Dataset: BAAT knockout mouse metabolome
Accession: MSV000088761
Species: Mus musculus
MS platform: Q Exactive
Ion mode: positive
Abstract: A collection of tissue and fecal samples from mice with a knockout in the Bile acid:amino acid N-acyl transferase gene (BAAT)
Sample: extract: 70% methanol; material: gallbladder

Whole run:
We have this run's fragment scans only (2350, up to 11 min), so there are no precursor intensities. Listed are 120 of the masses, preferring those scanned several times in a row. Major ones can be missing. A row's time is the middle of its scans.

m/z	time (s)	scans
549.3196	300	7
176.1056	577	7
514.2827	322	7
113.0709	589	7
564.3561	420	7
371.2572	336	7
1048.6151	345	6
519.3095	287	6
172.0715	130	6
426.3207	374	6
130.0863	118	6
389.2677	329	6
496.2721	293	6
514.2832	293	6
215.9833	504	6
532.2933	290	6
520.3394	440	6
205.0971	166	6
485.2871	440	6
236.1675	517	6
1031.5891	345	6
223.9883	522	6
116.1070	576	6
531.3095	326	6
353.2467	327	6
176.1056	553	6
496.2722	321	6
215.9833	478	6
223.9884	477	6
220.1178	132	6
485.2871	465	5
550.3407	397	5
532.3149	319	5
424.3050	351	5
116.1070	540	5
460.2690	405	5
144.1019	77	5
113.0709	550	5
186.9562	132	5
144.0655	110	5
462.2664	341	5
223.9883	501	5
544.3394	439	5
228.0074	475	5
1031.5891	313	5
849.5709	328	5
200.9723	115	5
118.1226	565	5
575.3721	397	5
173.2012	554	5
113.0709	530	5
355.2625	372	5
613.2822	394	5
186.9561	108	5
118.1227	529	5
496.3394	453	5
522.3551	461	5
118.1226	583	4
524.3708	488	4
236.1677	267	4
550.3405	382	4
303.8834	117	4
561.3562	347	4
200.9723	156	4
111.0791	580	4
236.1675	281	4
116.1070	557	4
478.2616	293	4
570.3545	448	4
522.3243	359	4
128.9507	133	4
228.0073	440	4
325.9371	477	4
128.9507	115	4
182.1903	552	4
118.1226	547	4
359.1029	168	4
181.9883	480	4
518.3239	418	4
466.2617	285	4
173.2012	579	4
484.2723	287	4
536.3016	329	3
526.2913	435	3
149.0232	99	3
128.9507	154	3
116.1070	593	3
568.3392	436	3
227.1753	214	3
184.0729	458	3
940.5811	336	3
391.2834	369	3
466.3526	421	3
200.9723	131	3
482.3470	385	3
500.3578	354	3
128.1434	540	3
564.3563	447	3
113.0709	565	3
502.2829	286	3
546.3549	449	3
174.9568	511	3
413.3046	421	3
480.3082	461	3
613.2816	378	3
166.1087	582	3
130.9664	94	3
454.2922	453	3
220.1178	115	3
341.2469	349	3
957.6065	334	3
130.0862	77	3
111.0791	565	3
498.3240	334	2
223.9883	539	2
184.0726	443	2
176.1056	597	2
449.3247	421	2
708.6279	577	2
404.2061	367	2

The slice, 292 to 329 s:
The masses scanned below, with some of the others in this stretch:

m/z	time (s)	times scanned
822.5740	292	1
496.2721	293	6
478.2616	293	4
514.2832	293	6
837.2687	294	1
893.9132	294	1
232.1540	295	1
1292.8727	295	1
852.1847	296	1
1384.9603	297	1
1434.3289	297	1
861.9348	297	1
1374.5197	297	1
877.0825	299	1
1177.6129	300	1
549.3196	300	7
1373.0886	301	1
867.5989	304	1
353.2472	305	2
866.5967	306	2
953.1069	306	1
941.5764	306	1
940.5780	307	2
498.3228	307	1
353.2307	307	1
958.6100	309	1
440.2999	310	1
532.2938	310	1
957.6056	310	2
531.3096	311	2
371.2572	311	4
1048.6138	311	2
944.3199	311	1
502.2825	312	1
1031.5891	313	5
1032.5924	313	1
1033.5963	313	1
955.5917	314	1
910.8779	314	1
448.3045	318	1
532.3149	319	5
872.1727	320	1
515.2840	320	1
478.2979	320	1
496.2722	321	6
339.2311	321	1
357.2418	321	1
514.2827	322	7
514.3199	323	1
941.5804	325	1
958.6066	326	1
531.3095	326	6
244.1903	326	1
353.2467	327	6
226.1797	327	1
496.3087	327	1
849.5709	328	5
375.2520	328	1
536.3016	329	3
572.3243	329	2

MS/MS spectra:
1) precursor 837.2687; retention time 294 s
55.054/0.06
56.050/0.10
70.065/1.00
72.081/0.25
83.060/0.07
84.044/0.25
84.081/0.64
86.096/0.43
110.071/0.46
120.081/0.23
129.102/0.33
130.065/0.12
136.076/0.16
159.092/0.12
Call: Fragments with one fitting formula: 159.092 C10H11N2+, 136.076 C8H10NO+, 130.065 C9H8N+, 129.102 C6H13N2O+, 120.081 C8H10N+, 110.071 C5H8N3+, 86.096 C5H12N+, 84.081 C5H10N+, 84.044 C4H6NO+, 83.060 C4H7N2+, 72.081 C4H10N+, 70.065 C4H8N+, 56.050 C3H6N+, 55.054 C4H7+.

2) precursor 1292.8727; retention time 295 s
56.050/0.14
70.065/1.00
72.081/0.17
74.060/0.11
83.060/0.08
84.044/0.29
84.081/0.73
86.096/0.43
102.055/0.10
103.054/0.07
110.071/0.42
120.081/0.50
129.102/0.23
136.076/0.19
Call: Fragments with one fitting formula: 136.076 C8H10NO+, 129.102 C6H13N2O+, 120.081 C8H10N+, 110.071 C5H8N3+, 103.054 C8H7+, 102.055 C4H8NO2+, 86.096 C5H12N+, 84.081 C5H10N+, 84.044 C4H6NO+, 83.060 C4H7N2+, 74.060 C3H8NO+, 72.081 C4H10N+, 70.065 C4H8N+, 56.050 C3H6N+.

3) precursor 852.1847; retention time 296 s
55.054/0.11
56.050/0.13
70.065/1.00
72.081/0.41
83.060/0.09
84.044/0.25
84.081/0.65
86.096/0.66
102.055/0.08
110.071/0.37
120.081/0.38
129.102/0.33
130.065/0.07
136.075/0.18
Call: Fragments with one fitting formula: 136.075 C8H10NO+, 130.065 C9H8N+, 129.102 C6H13N2O+, 120.081 C8H10N+, 110.071 C5H8N3+, 102.055 C4H8NO2+, 86.096 C5H12N+, 84.081 C5H10N+, 84.044 C4H6NO+, 83.060 C4H7N2+, 72.081 C4H10N+, 70.065 C4H8N+, 56.050 C3H6N+, 55.054 C4H7+.

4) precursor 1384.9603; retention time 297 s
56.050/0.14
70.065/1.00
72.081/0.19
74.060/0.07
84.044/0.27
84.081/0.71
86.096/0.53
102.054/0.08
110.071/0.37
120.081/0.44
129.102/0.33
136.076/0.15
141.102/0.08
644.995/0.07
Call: Fragments with one fitting formula: 141.102 C7H13N2O+, 136.076 C8H10NO+, 129.102 C6H13N2O+, 120.081 C8H10N+, 110.071 C5H8N3+, 102.054 C4H8NO2+, 86.096 C5H12N+, 84.081 C5H10N+, 84.044 C4H6NO+, 74.060 C3H8NO+, 72.081 C4H10N+, 70.065 C4H8N+, 56.050 C3H6N+.

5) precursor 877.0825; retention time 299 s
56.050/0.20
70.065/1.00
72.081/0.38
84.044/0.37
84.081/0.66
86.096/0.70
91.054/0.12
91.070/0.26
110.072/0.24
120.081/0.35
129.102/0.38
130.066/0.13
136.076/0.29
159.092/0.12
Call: Fragments with one fitting formula: 159.092 C10H11N2+, 136.076 C8H10NO+, 130.066 C9H8N+, 129.102 C6H13N2O+, 120.081 C8H10N+, 91.054 C7H7+, 86.096 C5H12N+, 84.081 C5H10N+, 84.044 C4H6NO+, 72.081 C4H10N+, 70.065 C4H8N+, 56.050 C3H6N+.

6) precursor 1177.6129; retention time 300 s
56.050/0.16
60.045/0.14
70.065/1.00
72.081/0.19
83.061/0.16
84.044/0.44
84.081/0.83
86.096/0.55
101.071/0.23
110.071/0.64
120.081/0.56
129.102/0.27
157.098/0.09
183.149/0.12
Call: Fragments with one fitting formula: 120.081 C8H10N+, 110.071 C5H8N3+, 101.071 C4H9N2O+, 86.096 C5H12N+, 84.081 C5H10N+, 84.044 C4H6NO+, 83.061 C4H7N2+, 72.081 C4H10N+, 70.065 C4H8N+, 60.045 C2H6NO+, 56.050 C3H6N+.

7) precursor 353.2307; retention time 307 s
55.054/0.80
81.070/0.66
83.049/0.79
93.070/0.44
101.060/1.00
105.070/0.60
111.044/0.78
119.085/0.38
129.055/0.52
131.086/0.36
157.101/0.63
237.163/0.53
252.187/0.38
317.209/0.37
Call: Tentatively PGI2, CCCCCC(O)C=CC1C(O)CC2OC(=CCCCC(=O)O)CC21 or a related isomer (C20H32O5, [M+H]+).
Assigned peaks: 252.187 C19H24+• | 237.163 C18H21+ | 157.101 C12H13+ | 131.086 C10H11+ | 129.055 C6H9O3+ | 119.085 C9H11+ | 111.044 C6H7O2+ | 105.070 C8H9+ | 101.060 C5H9O2+ | 93.070 C7H9+ | 83.049 C5H7O+ | 81.070 C6H9+ | 55.054 C4H7+

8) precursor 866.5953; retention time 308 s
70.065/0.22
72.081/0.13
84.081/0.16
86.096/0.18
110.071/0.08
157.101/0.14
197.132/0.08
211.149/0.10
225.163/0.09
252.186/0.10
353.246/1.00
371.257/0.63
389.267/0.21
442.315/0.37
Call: Best ion formula, uncertain: C48H84NO12+. Another ion of the same compound would help confirm this.
Assigned peaks: 442.315 C24H44NO6+ | 389.267 C24H37O4+ | 371.257 C24H35O3+ | 353.246 C24H33O2+ | 225.163 C17H21+ | 211.149 C16H19+ | 197.132 C15H17+ | 157.101 C12H13+ | 86.096 C5H12N+ | 84.081 C5H10N+ | 72.081 C4H10N+ | 70.065 C4H8N+

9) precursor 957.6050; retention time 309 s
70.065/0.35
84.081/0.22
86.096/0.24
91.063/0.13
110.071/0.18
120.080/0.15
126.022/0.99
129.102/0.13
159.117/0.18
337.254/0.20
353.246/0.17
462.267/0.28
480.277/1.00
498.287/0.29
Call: Fragments with one fitting formula: 159.117 C12H15+, 129.102 C6H13N2O+, 120.080 C8H10N+, 110.071 C5H8N3+, 86.096 C5H12N+, 84.081 C5H10N+, 70.065 C4H8N+.

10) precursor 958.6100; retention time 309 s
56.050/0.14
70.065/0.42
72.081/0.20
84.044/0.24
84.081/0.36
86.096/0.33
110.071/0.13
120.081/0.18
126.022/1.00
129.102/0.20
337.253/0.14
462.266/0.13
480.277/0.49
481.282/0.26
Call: Fragments with one fitting formula: 129.102 C6H13N2O+, 120.081 C8H10N+, 110.071 C5H8N3+, 86.096 C5H12N+, 84.081 C5H10N+, 84.044 C4H6NO+, 72.081 C4H10N+, 70.065 C4H8N+, 56.050 C3H6N+.

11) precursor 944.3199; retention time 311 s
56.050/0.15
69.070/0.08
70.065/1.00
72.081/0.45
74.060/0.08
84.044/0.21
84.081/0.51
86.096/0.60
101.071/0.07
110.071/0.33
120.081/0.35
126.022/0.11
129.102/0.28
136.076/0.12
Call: Fragments with one fitting formula: 136.076 C8H10NO+, 129.102 C6H13N2O+, 120.081 C8H10N+, 110.071 C5H8N3+, 101.071 C4H9N2O+, 86.096 C5H12N+, 84.081 C5H10N+, 84.044 C4H6NO+, 74.060 C3H8NO+, 72.081 C4H10N+, 70.065 C4H8N+, 69.070 C5H9+, 56.050 C3H6N+.

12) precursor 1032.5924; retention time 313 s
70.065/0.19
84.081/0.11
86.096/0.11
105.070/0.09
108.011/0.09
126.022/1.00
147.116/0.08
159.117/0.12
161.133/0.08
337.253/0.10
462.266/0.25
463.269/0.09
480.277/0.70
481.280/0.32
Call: The ion is C52H91N2O14S2+. What was isolated is the M+1 isotope of that ion.

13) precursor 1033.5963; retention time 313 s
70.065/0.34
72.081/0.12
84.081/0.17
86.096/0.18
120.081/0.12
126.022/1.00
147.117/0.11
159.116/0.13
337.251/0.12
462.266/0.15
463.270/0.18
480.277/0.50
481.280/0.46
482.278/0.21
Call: The ion is C52H91N2O14S2+. What was isolated is the M+2 isotope of that ion.

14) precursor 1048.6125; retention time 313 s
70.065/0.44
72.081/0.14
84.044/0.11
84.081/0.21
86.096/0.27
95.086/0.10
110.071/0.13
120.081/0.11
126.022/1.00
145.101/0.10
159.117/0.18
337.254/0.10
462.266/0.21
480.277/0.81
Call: Best ion formula, uncertain: C52H94N3O14S2+. Another ion of the same compound would help confirm this.
Assigned peaks: 480.277 C26H42NO5S+ | 337.254 C19H35N3S+• | 159.117 C12H15+ | 145.101 C11H13+ | 126.022 C2H8NO3S+ | 120.081 C8H10N+ | 110.071 C5H8N3+ | 95.086 C7H11+ | 86.096 C5H12N+ | 84.081 C5H10N+ | 84.044 C4H6NO+ | 72.081 C4H10N+ | 70.065 C4H8N+

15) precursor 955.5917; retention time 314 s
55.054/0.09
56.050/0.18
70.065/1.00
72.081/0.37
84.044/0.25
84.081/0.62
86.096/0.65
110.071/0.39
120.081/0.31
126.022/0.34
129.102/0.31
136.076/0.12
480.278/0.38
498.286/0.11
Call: Best ion formula, uncertain: C54H87N2O8S2+. Another ion of the same compound would help confirm this.
Assigned peaks: 480.278 C26H42NO5S+ | 136.076 C8H10NO+ | 129.102 C6H13N2O+ | 126.022 C2H8NO3S+ | 120.081 C8H10N+ | 86.096 C5H12N+ | 84.081 C5H10N+ | 84.044 C4H6NO+ | 72.081 C4H10N+ | 70.065 C4H8N+ | 56.050 C3H6N+ | 55.054 C4H7+

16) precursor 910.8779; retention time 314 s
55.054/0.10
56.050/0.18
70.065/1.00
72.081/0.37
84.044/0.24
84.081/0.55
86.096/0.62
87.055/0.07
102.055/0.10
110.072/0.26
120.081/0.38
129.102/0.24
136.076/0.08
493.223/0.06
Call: Fragments with one fitting formula: 136.076 C8H10NO+, 129.102 C6H13N2O+, 120.081 C8H10N+, 102.055 C4H8NO2+, 87.055 C3H7N2O+, 86.096 C5H12N+, 84.081 C5H10N+, 84.044 C4H6NO+, 72.081 C4H10N+, 70.065 C4H8N+, 56.050 C3H6N+, 55.054 C4H7+.

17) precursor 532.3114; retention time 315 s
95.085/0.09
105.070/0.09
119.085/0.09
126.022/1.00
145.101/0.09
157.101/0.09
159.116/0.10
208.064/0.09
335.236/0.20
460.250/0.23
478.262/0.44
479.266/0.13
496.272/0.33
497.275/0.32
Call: Likely formula C26H43NO7S ([M+NH4]+, ion C26H47N2O7S+). What was isolated is the M+1 isotope of that ion.

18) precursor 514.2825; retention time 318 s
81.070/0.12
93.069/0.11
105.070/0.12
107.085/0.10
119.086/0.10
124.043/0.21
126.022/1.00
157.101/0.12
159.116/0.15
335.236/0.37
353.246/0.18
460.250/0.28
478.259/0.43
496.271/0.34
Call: Likely formula C26H43NO7S ([M+H]+, ion C26H44NO7S+).
Possible structures for C26H43NO7S [M+H]+ (probability): 7-oxo-taurodeoxycholate, CC(CCC(=O)NCCS(=O)(=O)O)C1CCC2C3C(=O)CC4CC(O)CCC4(C)C3CC(O)C12C: 7% | CC(CCC(=O)NCCS(=O)(=O)O)C1CCC2C3C(=O)C(O)C4CC(O)CCC4(C)C3CCC12C (in silico): 6% | none of these: 87%
Assigned peaks: 496.271 C26H42NO6S+ (H2O lost) | 460.250 C26H38NO4S+ (3 H2O lost) | 353.246 C24H33O2+ | 335.236 C24H31O+ | 159.116 C12H15+ | 157.101 C12H13+ | 126.022 C2H8NO3S+ | 124.043 C3H10NO2S+ | 119.086 C9H11+ | 107.085 C8H11+ | 105.070 C8H9+ | 93.069 C7H9+ | 81.070 C6H9+

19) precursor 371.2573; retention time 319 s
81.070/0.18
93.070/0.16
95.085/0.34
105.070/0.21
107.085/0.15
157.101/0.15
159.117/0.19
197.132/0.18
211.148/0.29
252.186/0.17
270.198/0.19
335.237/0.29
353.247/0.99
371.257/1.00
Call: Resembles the [M+H-H2O]+ spectrum of Gitoxigenin (CC12CCC(O)CC1CCC1C2CCC2(C)C(C3=CC(=O)OC3)C(O)CC12O, m/z 373.2373); the precursor differs by +CH2 -O. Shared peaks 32, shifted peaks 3. Ion formula C24H35O3+. The link is tentative.
Assigned peaks: 371.257 C24H35O3+ precursor | 353.247 C24H33O2+ (H2O lost) | 335.237 C24H31O+ (2 H2O lost) | 211.148 C16H19+ (C8H16O3 lost) | 197.132 C15H17+ (C9H18O3 lost) | 159.117 C12H15+ | 157.101 C12H13+ | 107.085 C8H11+ | 105.070 C8H9+ | 95.085 C7H11+ | 93.070 C7H9+ | 81.070 C6H9+

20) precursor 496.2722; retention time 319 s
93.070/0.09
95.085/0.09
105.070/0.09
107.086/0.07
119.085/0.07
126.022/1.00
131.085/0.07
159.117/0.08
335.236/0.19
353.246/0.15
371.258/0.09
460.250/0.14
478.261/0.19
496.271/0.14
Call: Comes out with scan 18, and together they fit one molecule, C26H43NO7S, as [M+H]+ there and [M+H-H2O]+ here. So this ion is probably C26H42NO6S+.
Assigned peaks: 496.271 C26H42NO6S+ precursor | 478.261 C26H40NO5S+ (H2O lost) | 460.250 C26H38NO4S+ (2 H2O lost) | 371.258 C24H35O3+ (C2H7NO3S lost) | 353.246 C24H33O2+ | 335.236 C24H31O+ | 159.117 C12H15+ | 131.085 C10H11+ | 126.022 C2H8NO3S+ | 119.085 C9H11+ | 107.086 C8H11+ | 105.070 C8H9+ | 95.085 C7H11+ | 93.070 C7H9+

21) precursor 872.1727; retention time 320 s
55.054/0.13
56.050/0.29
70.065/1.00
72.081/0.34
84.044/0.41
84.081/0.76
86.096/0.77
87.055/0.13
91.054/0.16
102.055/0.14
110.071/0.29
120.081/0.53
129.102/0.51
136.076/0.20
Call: Fragments with one fitting formula: 136.076 C8H10NO+, 129.102 C6H13N2O+, 120.081 C8H10N+, 110.071 C5H8N3+, 102.055 C4H8NO2+, 91.054 C7H7+, 87.055 C3H7N2O+, 86.096 C5H12N+, 84.081 C5H10N+, 84.044 C4H6NO+, 72.081 C4H10N+, 70.065 C4H8N+, 56.050 C3H6N+, 55.054 C4H7+.

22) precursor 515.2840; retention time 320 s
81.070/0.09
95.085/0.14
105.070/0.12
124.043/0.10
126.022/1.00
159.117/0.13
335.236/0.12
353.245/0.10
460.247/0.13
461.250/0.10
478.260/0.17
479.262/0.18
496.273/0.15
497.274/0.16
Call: Neutral losses: H2O to 497.274, 2 H2O to 479.262. Fragments with one fitting formula: 159.117 C12H15+, 105.070 C8H9+, 95.085 C7H11+, 81.070 C6H9+.

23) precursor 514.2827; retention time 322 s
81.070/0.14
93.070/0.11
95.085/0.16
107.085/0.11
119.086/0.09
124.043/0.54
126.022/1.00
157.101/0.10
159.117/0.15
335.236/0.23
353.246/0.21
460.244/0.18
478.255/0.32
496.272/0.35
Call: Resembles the [M+H-2H2O]+ spectrum of taurohyocholic acid (CC(CCC(=O)NCCS(=O)(=O)O)C1CCC2C3C(O)C(O)C4CC(O)CCC4(C)C3CCC12C, m/z 480.2778); the precursor differs by +H2O2. 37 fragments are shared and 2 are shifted. That gives C26H44NO7S+. Treat the relationship as a lead only.
Assigned peaks: 353.246 C24H33O2+ | 159.117 C12H15+ | 157.101 C12H13+ | 126.022 C2H8NO3S+ | 119.086 C9H11+ | 107.085 C8H11+ | 95.085 C7H11+ | 93.070 C7H9+ | 81.070 C6H9+

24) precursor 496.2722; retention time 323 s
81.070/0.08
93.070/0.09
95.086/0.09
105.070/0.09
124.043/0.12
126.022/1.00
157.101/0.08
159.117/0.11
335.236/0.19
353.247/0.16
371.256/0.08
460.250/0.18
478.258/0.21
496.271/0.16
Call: Elutes with scan 18, and the two masses fit one molecule, C26H43NO7S, as [M+H]+ there and [M+H-H2O]+ here. That would make the ion C26H42NO6S+.
Assigned peaks: 496.271 C26H42NO6S+ precursor | 460.250 C26H38NO4S+ (2 H2O lost) | 353.247 C24H33O2+ | 335.236 C24H31O+ | 159.117 C12H15+ | 157.101 C12H13+ | 126.022 C2H8NO3S+ | 124.043 C3H10NO2S+ | 105.070 C8H9+ | 95.086 C7H11+ | 93.070 C7H9+ | 81.070 C6H9+

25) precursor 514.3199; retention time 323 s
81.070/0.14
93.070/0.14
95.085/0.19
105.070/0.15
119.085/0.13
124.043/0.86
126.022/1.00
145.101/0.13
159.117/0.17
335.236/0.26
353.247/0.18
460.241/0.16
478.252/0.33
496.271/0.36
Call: Best ion formula, uncertain: C27H48NO6S+. Class: Steroids and steroid derivatives.
Possible structures for C27H47NO6S [M+H]+ (probability): CC(CCC(=O)NCCS(=O)(=O)O)C1CCC2C3C(CCC12C)C1(C)CCC(O)CC1CC3(C)O: 25% | CC(CCC(=O)NCCS(=O)(=O)O)C1CCC2C3CCC4CC(O)CC(C)C4(C)C3CC(O)C12C: 6% | CC(CCC(=O)NCCS(=O)(=O)O)C1CCC2C3C(O)C(C)C4CC(O)CCC4(C)C3CCC12C: 6% | CC(CCC(=O)NCCS(=O)(=O)O)C1CCC2C3C(O)CC4(C)CC(O)CCC4(C)C3CCC12C: 4% | none of these: 59%
Assigned peaks: 353.247 C24H33O2+ | 335.236 C24H31O+ | 159.117 C12H15+ | 145.101 C11H13+ | 126.022 C2H8NO3S+ | 124.043 C3H10NO2S+ | 119.085 C9H11+ | 105.070 C8H9+ | 95.085 C7H11+ | 93.070 C7H9+ | 81.070 C6H9+

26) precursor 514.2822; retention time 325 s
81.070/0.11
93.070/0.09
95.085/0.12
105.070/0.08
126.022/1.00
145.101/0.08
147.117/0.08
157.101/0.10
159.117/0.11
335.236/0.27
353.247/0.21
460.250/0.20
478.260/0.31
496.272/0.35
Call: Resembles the [M+H-H2O]+ spectrum of taurohyocholic acid (CC(CCC(=O)NCCS(=O)(=O)O)C1CCC2C3C(O)C(O)C4CC(O)CCC4(C)C3CCC12C, m/z 498.2884); the precursor differs by +O. 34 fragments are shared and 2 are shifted. That gives C26H44NO7S+. The scaffold is a hypothesis.
Assigned peaks: 353.247 C24H33O2+ | 335.236 C24H31O+ | 159.117 C12H15+ | 157.101 C12H13+ | 147.117 C11H15+ | 145.101 C11H13+ | 126.022 C2H8NO3S+ | 105.070 C8H9+ | 95.085 C7H11+ | 93.070 C7H9+ | 81.070 C6H9+

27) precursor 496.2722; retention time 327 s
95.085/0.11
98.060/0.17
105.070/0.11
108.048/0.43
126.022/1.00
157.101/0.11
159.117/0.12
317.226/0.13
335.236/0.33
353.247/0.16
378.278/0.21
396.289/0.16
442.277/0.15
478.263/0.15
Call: Appears at about the same time as scan 18, and together they fit one molecule, C26H43NO7S, as [M+H]+ there and [M+H-H2O]+ here. That would make the ion C26H42NO6S+.
Assigned peaks: 478.263 C26H40NO5S+ (H2O lost) | 396.289 C26H38NO2+ | 353.247 C24H33O2+ | 335.236 C24H31O+ | 317.226 C24H29+ | 159.117 C12H15+ | 157.101 C12H13+ | 126.022 C2H8NO3S+ | 108.048 C3H10NOS+ | 105.070 C8H9+ | 98.060 C5H8NO+ | 95.085 C7H11+

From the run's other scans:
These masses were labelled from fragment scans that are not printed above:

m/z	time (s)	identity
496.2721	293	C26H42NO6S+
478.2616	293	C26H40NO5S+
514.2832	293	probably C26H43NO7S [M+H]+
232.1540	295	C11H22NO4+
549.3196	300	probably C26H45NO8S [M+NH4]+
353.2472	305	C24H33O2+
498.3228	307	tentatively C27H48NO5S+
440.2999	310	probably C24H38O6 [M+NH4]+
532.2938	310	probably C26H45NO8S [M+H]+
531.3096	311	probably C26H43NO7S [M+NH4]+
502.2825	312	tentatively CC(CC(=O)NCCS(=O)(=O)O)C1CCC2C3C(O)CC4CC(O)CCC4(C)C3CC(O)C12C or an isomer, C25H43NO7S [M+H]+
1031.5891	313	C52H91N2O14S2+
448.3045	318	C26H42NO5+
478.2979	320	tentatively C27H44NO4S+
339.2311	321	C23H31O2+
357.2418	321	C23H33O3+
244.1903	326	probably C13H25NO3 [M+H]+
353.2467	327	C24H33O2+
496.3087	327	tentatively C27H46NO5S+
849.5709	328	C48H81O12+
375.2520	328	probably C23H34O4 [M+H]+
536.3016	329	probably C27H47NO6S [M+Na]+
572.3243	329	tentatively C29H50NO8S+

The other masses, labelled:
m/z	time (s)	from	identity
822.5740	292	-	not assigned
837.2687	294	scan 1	not assigned
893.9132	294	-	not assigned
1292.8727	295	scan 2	not assigned
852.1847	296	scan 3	not assigned
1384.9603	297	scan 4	not assigned
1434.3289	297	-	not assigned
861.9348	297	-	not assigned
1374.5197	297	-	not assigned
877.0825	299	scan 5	not assigned
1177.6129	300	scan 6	not assigned
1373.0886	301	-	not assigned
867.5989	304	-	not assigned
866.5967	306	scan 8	tentatively C48H84NO12+
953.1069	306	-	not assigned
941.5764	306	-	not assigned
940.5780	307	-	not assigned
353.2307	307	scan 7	tentatively PGI2 or an isomer, C20H32O5 [M+H]+
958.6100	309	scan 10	not assigned
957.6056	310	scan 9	not assigned
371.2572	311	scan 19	C24H35O3+
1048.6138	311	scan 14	tentatively C52H94N3O14S2+
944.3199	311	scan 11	not assigned
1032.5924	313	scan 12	perhaps an isotope peak of C52H91N2O14S2+
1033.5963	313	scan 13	perhaps an isotope peak of C52H91N2O14S2+
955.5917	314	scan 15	tentatively C54H87N2O8S2+
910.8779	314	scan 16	not assigned
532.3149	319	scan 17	perhaps an isotope peak of C26H47N2O7S+
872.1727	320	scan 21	not assigned
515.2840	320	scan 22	not assigned
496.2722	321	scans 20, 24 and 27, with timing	probably [M+H-H2O]+ of the molecule that gives 514.2827 (C26H43NO7S)
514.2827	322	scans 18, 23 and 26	probably C26H43NO7S [M+H]+
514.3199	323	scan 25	tentatively C27H48NO6S+
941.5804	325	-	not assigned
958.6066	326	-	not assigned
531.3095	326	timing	probably [M+NH4]+ of the molecule that gives 514.2827 (C26H43NO7S)
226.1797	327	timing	probably [M+H-H2O]+ of the molecule that gives 244.1903 (C13H25NO3)

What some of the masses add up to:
- At 322 s, 3 masses probably come from one molecule, C26H43NO7S: 514.2827 [M+H]+, 531.3095 [M+NH4]+ and 496.2722 [M+H-H2O]+.
- At 326 s, 2 masses probably come from one molecule, C13H25NO3: 244.1903 [M+H]+ and 226.1797 [M+H-H2O]+.